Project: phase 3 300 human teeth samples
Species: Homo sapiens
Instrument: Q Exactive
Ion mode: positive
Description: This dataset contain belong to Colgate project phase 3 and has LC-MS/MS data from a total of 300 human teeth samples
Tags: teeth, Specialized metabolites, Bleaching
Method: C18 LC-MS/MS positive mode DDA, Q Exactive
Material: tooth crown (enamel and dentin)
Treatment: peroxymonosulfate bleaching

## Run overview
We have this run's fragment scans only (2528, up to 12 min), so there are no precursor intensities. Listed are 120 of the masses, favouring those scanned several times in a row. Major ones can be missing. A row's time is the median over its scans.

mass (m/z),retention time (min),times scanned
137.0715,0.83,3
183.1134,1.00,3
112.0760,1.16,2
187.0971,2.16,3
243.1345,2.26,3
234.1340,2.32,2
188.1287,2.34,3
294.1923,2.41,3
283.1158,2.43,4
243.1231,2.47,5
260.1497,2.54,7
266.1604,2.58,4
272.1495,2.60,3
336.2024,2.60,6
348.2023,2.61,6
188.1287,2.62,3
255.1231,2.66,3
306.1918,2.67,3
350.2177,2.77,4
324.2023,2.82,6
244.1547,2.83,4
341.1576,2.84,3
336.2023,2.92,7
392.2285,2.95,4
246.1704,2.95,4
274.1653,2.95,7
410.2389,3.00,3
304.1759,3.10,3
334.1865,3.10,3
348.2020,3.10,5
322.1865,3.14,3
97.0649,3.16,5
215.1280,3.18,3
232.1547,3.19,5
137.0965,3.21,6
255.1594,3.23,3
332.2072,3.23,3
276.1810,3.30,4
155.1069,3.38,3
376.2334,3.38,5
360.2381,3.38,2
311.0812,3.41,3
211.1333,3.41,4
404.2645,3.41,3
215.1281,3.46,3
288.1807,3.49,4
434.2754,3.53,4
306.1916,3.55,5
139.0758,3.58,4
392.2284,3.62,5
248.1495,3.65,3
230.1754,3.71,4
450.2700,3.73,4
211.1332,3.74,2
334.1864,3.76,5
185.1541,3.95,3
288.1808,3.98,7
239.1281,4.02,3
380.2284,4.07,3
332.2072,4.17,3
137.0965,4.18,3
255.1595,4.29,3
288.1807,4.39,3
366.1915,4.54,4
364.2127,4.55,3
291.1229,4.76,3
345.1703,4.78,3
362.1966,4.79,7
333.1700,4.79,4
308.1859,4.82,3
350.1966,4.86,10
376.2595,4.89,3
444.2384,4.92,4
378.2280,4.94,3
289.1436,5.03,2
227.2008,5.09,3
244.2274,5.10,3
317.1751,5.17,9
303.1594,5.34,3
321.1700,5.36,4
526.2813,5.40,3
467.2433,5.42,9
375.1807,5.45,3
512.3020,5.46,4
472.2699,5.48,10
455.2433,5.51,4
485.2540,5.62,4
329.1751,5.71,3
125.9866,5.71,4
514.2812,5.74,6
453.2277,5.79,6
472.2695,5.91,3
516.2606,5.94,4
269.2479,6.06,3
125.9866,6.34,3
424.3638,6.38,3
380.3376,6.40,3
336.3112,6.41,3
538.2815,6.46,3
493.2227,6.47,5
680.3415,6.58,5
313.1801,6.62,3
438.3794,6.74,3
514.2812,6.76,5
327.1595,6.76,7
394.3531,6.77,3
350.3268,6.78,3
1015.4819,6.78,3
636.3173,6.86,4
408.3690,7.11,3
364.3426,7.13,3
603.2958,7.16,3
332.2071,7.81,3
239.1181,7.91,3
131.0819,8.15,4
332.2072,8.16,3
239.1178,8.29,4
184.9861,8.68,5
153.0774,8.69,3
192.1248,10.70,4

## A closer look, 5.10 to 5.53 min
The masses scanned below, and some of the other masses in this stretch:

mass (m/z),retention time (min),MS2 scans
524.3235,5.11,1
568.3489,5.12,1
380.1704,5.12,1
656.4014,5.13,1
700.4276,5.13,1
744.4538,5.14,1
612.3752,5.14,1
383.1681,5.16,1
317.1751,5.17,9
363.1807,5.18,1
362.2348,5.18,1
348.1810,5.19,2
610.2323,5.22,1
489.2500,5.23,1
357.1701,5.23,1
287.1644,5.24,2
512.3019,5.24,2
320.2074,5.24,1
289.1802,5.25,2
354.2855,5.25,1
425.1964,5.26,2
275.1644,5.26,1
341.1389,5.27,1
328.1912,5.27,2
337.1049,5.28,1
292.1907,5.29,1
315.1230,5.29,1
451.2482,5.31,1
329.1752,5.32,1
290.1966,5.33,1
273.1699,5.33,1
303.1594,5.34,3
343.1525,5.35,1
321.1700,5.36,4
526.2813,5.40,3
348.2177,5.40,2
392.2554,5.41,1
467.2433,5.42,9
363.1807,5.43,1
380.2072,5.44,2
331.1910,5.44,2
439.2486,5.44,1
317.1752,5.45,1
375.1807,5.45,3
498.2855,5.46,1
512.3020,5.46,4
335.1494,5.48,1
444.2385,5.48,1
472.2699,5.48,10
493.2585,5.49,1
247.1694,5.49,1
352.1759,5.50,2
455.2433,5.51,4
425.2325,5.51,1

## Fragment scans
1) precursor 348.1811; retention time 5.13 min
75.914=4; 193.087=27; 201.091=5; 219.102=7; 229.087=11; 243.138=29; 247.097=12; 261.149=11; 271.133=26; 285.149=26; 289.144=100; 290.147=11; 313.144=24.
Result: Peaks explained: 313.144 C19H21O4+, 289.144 C17H21O4+, 285.149 C18H21O3+, 271.133 C17H19O3+, 243.138 C16H19O2+, 193.087 C11H13O3+. The ion is C19H26NO5+.

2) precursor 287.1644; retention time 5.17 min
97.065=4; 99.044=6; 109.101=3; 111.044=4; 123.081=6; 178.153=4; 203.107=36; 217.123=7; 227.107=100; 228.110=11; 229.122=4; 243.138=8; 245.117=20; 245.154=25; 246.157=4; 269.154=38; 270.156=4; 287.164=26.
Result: Assigned ions: 269.154 C18H21O2+, 245.154 C16H21O2+, 227.107 C15H15O2+, 203.107 C13H15O2+. The ion is C18H23O3+.

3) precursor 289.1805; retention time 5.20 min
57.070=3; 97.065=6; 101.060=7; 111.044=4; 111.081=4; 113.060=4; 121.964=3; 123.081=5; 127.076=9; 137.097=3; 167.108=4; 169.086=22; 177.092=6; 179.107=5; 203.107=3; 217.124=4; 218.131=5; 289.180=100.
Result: Assigned ions: 179.107 C11H15O2+, 177.092 C11H13O2+, 169.086 C9H13O3+, 127.076 C7H11O2+, 101.060 C5H9O2+, 97.065 C6H9O+. The ion is C18H25O3+.

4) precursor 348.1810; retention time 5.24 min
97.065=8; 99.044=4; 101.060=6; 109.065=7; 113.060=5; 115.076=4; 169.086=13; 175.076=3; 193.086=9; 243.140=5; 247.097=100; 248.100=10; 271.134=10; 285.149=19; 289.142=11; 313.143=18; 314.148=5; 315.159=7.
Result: C19H26NO5+; most likely C19H22O5 as [M+NH4]+. No structure assigned.

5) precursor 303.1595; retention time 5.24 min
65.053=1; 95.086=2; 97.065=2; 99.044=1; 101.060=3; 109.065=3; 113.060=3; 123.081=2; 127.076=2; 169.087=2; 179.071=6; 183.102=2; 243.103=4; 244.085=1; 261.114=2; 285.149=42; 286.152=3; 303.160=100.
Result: Fragments: 285.149 C18H21O3+, 243.103 C15H15O3+, 179.071 C10H11O3+. C18H23O4+; most likely C18H22O4 as [M+H]+. No structure assigned.

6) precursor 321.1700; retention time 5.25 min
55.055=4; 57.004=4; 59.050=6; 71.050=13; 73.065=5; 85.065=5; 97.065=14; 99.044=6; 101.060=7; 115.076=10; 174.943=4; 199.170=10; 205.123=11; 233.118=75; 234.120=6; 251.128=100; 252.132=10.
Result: Fragment formulas: 251.128 C14H19O4+, 233.118 C14H17O3+, 97.065 C6H9O+, 71.050 C4H7O+. C18H25O5+; most likely C18H24O5 as [M+H]+. No structure assigned.

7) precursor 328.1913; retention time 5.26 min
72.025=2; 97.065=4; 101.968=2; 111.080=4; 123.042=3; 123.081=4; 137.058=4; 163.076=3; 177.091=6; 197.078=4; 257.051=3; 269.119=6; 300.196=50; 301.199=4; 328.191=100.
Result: Peaks explained: 300.196 C19H26NO2+, 269.119 C17H17O3+, 177.091 C11H13O2+, 111.080 C7H11O+. The ion is C20H26NO3+.

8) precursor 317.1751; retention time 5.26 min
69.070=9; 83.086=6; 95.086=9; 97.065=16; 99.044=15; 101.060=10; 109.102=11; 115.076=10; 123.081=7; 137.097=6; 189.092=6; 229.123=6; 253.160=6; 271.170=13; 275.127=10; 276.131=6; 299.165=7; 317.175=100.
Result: Assigned ions: 271.170 C18H23O2+, 99.044 C5H7O2+, 97.065 C6H9O+. The ion is C19H25O4+.

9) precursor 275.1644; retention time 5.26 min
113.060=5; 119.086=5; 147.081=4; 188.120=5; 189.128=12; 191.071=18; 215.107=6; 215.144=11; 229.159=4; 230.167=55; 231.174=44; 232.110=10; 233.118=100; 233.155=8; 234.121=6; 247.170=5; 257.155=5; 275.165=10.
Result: Assigned ions: 233.118 C14H17O3+, 231.174 C16H23O+, 191.071 C11H11O3+. The ion is C17H23O3+.

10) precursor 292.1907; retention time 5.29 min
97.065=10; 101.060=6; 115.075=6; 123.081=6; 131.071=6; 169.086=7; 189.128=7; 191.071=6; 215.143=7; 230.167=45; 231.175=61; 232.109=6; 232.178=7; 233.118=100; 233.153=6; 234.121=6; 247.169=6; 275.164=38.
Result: Fragment formulas: 233.118 C14H17O3+, 231.175 C16H23O+. Tentative composition C17H26NO3+.

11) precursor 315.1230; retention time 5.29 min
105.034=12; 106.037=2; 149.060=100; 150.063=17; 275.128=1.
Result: Peaks explained: 149.060 C9H9O2+, 105.034 C7H5O+. The ion is C18H19O5+.

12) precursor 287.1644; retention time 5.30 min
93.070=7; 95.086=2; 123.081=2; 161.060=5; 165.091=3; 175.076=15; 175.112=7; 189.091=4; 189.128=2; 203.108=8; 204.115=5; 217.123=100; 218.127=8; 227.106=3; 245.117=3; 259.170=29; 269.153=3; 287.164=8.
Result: Assigned product ions: 259.170 C17H23O2+, 217.123 C14H17O2+, 175.076 C11H11O2+. The ion is C18H23O3+.

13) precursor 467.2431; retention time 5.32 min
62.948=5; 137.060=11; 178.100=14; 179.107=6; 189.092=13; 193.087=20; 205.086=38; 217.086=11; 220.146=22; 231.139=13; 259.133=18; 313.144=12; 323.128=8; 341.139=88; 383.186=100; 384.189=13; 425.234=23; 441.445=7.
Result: Fragments: 425.234 C26H33O5+, 383.186 C23H27O5+, 341.139 C20H21O5+, 205.086 C12H13O3+. Tentative composition C28H35O6+.

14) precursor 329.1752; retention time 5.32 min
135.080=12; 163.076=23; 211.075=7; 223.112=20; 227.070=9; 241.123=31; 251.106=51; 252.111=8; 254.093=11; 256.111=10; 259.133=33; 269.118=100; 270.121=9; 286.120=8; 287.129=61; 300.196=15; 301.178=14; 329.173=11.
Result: Assigned product ions: 287.129 C17H19O4+, 269.118 C17H17O3+, 259.133 C16H19O3+, 241.123 C16H17O2+. C20H25O4+; most likely C20H24O4 as [M+H]+. No structure assigned.

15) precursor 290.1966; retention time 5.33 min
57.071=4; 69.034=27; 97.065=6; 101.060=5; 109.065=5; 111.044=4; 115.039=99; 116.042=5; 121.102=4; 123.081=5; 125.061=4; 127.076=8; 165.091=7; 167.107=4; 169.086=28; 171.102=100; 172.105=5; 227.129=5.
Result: Assigned ions: 171.102 C9H15O3+, 127.076 C7H11O2+, 115.039 C5H7O3+, 101.060 C5H9O2+, 97.065 C6H9O+, 69.034 C4H5O+. C14H28NO5+; most likely C14H24O5 as [M+NH4]+. No structure assigned.

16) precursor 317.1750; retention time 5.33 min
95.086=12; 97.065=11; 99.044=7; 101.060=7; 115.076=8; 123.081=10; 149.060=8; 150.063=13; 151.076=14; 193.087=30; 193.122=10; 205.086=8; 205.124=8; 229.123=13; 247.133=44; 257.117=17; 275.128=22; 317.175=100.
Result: Assigned product ions: 275.128 C16H19O4+, 257.117 C16H17O3+, 247.133 C15H19O3+, 193.087 C11H13O3+. C19H25O4+; most likely C19H24O4 as [M+H]+. No structure assigned.

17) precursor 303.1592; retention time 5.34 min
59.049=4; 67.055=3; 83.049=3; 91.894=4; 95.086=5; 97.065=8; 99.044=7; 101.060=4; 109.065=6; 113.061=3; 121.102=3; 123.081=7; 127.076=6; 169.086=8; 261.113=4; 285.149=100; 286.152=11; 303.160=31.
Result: Peaks explained: 285.149 C18H21O3+, 169.086 C9H13O3+. Tentative composition C18H23O4+.
Candidates for C18H22O4 [M+H]+, with the chance of each:
- Delta9-tetrahydrocannabiorcolic acid B, CC1=CC2c3c(O)cc(C)c(C(=O)O)c3OC(C)(C)C2CC1 (19%)
- CC1=CC2c3c(cc(C)c(C(=O)O)c3O)OC(C)(C)C2CC1 (6%)
- not listed (75%)

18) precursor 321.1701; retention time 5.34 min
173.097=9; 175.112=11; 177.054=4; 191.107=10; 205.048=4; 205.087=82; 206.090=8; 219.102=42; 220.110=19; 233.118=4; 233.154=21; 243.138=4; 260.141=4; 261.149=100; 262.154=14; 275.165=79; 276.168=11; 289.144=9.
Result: Assigned ions: 261.149 C16H21O3+, 205.087 C12H13O3+. C18H25O5+; most likely C18H24O5 as [M+H]+. No structure assigned.

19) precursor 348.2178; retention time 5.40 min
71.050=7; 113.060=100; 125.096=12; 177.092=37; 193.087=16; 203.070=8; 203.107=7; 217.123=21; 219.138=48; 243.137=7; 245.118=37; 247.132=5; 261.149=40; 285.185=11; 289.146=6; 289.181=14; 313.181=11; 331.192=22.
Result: Assigned product ions: 261.149 C16H21O3+, 219.138 C14H19O2+, 113.060 C6H9O2+. C20H30NO4+; most likely C20H26O4 as [M+NH4]+. No structure assigned.

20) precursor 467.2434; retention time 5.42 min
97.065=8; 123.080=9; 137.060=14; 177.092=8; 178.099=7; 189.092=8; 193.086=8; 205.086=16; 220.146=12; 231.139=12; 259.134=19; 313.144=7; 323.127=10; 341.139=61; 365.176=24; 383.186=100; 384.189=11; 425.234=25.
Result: Peaks explained: 425.234 C26H33O5+, 383.186 C23H27O5+, 341.139 C20H21O5+. The ion is C28H35O6+.

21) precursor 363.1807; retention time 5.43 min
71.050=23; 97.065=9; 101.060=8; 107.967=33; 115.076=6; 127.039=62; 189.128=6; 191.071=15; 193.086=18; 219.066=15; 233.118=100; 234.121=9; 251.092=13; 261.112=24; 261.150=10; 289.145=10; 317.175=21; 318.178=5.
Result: C20H27O6+; most likely C20H26O6 as [M+H]+. No structure assigned.

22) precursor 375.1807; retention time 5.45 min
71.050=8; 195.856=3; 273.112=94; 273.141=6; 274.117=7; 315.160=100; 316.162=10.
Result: Fragments: 315.160 C19H23O4+, 273.112 C16H17O4+, 71.050 C4H7O+. C21H27O6+; most likely C21H26O6 as [M+H]+. No structure assigned.

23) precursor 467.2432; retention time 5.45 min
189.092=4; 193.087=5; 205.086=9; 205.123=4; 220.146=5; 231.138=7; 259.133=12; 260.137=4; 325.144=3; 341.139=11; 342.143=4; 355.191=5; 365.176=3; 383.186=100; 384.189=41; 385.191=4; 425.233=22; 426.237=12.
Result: Mass differences fit C2H2O to 425.233. Assigned product ions: 425.233 C26H33O5+, 383.186 C23H27O5+, 341.139 C20H21O5+, 259.133 C16H19O3+, 231.138 C15H19O2+, 205.086 C12H13O3+. Tentative composition C28H35O6+.

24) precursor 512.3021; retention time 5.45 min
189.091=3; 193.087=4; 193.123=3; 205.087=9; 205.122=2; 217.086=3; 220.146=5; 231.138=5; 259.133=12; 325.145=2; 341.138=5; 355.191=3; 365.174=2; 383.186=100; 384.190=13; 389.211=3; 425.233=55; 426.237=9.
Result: Tentative composition C30H42NO6+. This ion alone may not settle the call.

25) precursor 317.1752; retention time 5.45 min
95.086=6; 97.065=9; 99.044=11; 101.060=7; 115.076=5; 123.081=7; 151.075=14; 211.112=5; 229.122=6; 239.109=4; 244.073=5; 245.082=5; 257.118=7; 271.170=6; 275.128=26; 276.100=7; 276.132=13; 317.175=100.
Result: Fragment formulas: 275.128 C16H19O4+, 151.075 C9H11O2+. C19H25O4+; most likely C19H24O4 as [M+H]+. No structure assigned.

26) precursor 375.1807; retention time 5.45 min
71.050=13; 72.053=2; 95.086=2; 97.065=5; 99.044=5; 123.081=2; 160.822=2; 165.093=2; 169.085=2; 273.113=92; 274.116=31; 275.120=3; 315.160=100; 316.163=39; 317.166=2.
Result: Assigned ions: 315.160 C19H23O4+, 273.113 C16H17O4+, 99.044 C5H7O2+, 97.065 C6H9O+, 71.050 C4H7O+. C21H27O6+; most likely C21H26O6 as [M+H]+. No structure assigned.

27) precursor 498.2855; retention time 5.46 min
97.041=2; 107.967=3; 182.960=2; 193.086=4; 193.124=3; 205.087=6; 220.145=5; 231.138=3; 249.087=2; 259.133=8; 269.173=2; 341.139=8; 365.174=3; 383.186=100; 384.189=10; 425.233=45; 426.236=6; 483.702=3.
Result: Assigned ions: 425.233 C26H33O5+, 383.186 C23H27O5+, 341.139 C20H21O5+. Tentative composition C29H40NO6+.

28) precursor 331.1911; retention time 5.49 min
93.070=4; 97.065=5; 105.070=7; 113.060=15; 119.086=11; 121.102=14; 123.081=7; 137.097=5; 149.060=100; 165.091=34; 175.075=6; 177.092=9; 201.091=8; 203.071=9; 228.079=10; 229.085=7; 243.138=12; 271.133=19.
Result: Appears at about the same time as scan 19, and together they fit one molecule, C20H26O4, as [M+NH4]+ there and [M+H]+ here. The ion is then C20H27O4+.

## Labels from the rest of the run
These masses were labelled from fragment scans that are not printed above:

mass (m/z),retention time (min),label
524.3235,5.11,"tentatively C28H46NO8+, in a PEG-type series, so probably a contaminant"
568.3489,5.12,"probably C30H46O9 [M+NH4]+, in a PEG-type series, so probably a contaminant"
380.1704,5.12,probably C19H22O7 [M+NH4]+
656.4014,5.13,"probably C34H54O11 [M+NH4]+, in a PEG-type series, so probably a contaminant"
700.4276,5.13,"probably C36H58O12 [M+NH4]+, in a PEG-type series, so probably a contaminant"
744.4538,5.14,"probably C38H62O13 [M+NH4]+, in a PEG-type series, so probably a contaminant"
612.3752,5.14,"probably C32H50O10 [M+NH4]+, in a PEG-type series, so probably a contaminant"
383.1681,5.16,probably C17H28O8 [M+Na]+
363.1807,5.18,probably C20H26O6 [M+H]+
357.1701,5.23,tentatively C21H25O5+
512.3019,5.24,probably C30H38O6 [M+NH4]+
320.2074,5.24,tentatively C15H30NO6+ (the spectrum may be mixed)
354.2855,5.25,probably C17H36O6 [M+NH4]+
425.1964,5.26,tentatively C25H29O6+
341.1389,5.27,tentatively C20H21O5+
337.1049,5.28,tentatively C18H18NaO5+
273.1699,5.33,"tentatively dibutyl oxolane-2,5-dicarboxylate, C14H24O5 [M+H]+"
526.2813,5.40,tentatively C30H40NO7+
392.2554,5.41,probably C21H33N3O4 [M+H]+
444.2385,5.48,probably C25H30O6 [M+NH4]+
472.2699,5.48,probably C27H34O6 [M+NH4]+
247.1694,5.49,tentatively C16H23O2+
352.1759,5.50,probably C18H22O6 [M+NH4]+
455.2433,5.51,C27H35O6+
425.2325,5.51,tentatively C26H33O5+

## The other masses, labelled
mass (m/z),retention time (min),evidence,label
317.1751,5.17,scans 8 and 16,probably C19H24O4 [M+H]+
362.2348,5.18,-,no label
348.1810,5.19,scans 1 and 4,probably C19H22O5 [M+NH4]+
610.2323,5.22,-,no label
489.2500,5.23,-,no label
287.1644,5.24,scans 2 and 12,C18H23O3+
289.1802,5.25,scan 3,C18H25O3+
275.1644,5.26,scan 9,C17H23O3+
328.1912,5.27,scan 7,C20H26NO3+
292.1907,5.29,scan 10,tentatively C17H26NO3+
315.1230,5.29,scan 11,C18H19O5+
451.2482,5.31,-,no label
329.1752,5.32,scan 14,probably C20H24O4 [M+H]+
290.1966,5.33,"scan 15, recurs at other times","probably C14H24O5 [M+NH4]+ (perhaps background, or a peak's tail)"
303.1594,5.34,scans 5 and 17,probably C18H22O4 [M+H]+
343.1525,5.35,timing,probably [M+Na]+ of the molecule that gives 321.1700 (C18H24O5)
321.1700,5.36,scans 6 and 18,probably C18H24O5 [M+H]+
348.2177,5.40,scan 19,probably C20H26O4 [M+NH4]+
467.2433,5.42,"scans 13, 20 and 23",tentatively C28H35O6+
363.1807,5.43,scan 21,probably C20H26O6 [M+H]+
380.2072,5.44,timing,probably [M+NH4]+ of the molecule that gives 363.1807 (C20H26O6)
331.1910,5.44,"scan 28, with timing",probably [M+H]+ of the molecule that gives 348.2177 (C20H26O4)
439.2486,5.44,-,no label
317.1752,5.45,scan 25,probably C19H24O4 [M+H]+
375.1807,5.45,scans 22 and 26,probably C21H26O6 [M+H]+
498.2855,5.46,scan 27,tentatively C29H40NO6+
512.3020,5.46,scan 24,tentatively C30H42NO6+
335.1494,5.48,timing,probably [M+H]+ of the molecule that gives 352.1759 (C18H22O6)
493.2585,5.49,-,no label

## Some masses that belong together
- At 5.36 min, 2 masses probably come from one molecule, C18H24O5: 321.1700 [M+H]+ and 343.1525 [M+Na]+.
- At 5.40 min, 2 masses probably come from one molecule, C20H26O4: 348.2177 [M+NH4]+ and 331.1910 [M+H]+.
- At 5.43 min, 2 masses probably come from one molecule, C20H26O6: 363.1807 [M+H]+ and 380.2072 [M+NH4]+.
- At 5.50 min, 2 masses probably come from one molecule, C18H22O6: 352.1759 [M+NH4]+ and 335.1494 [M+H]+.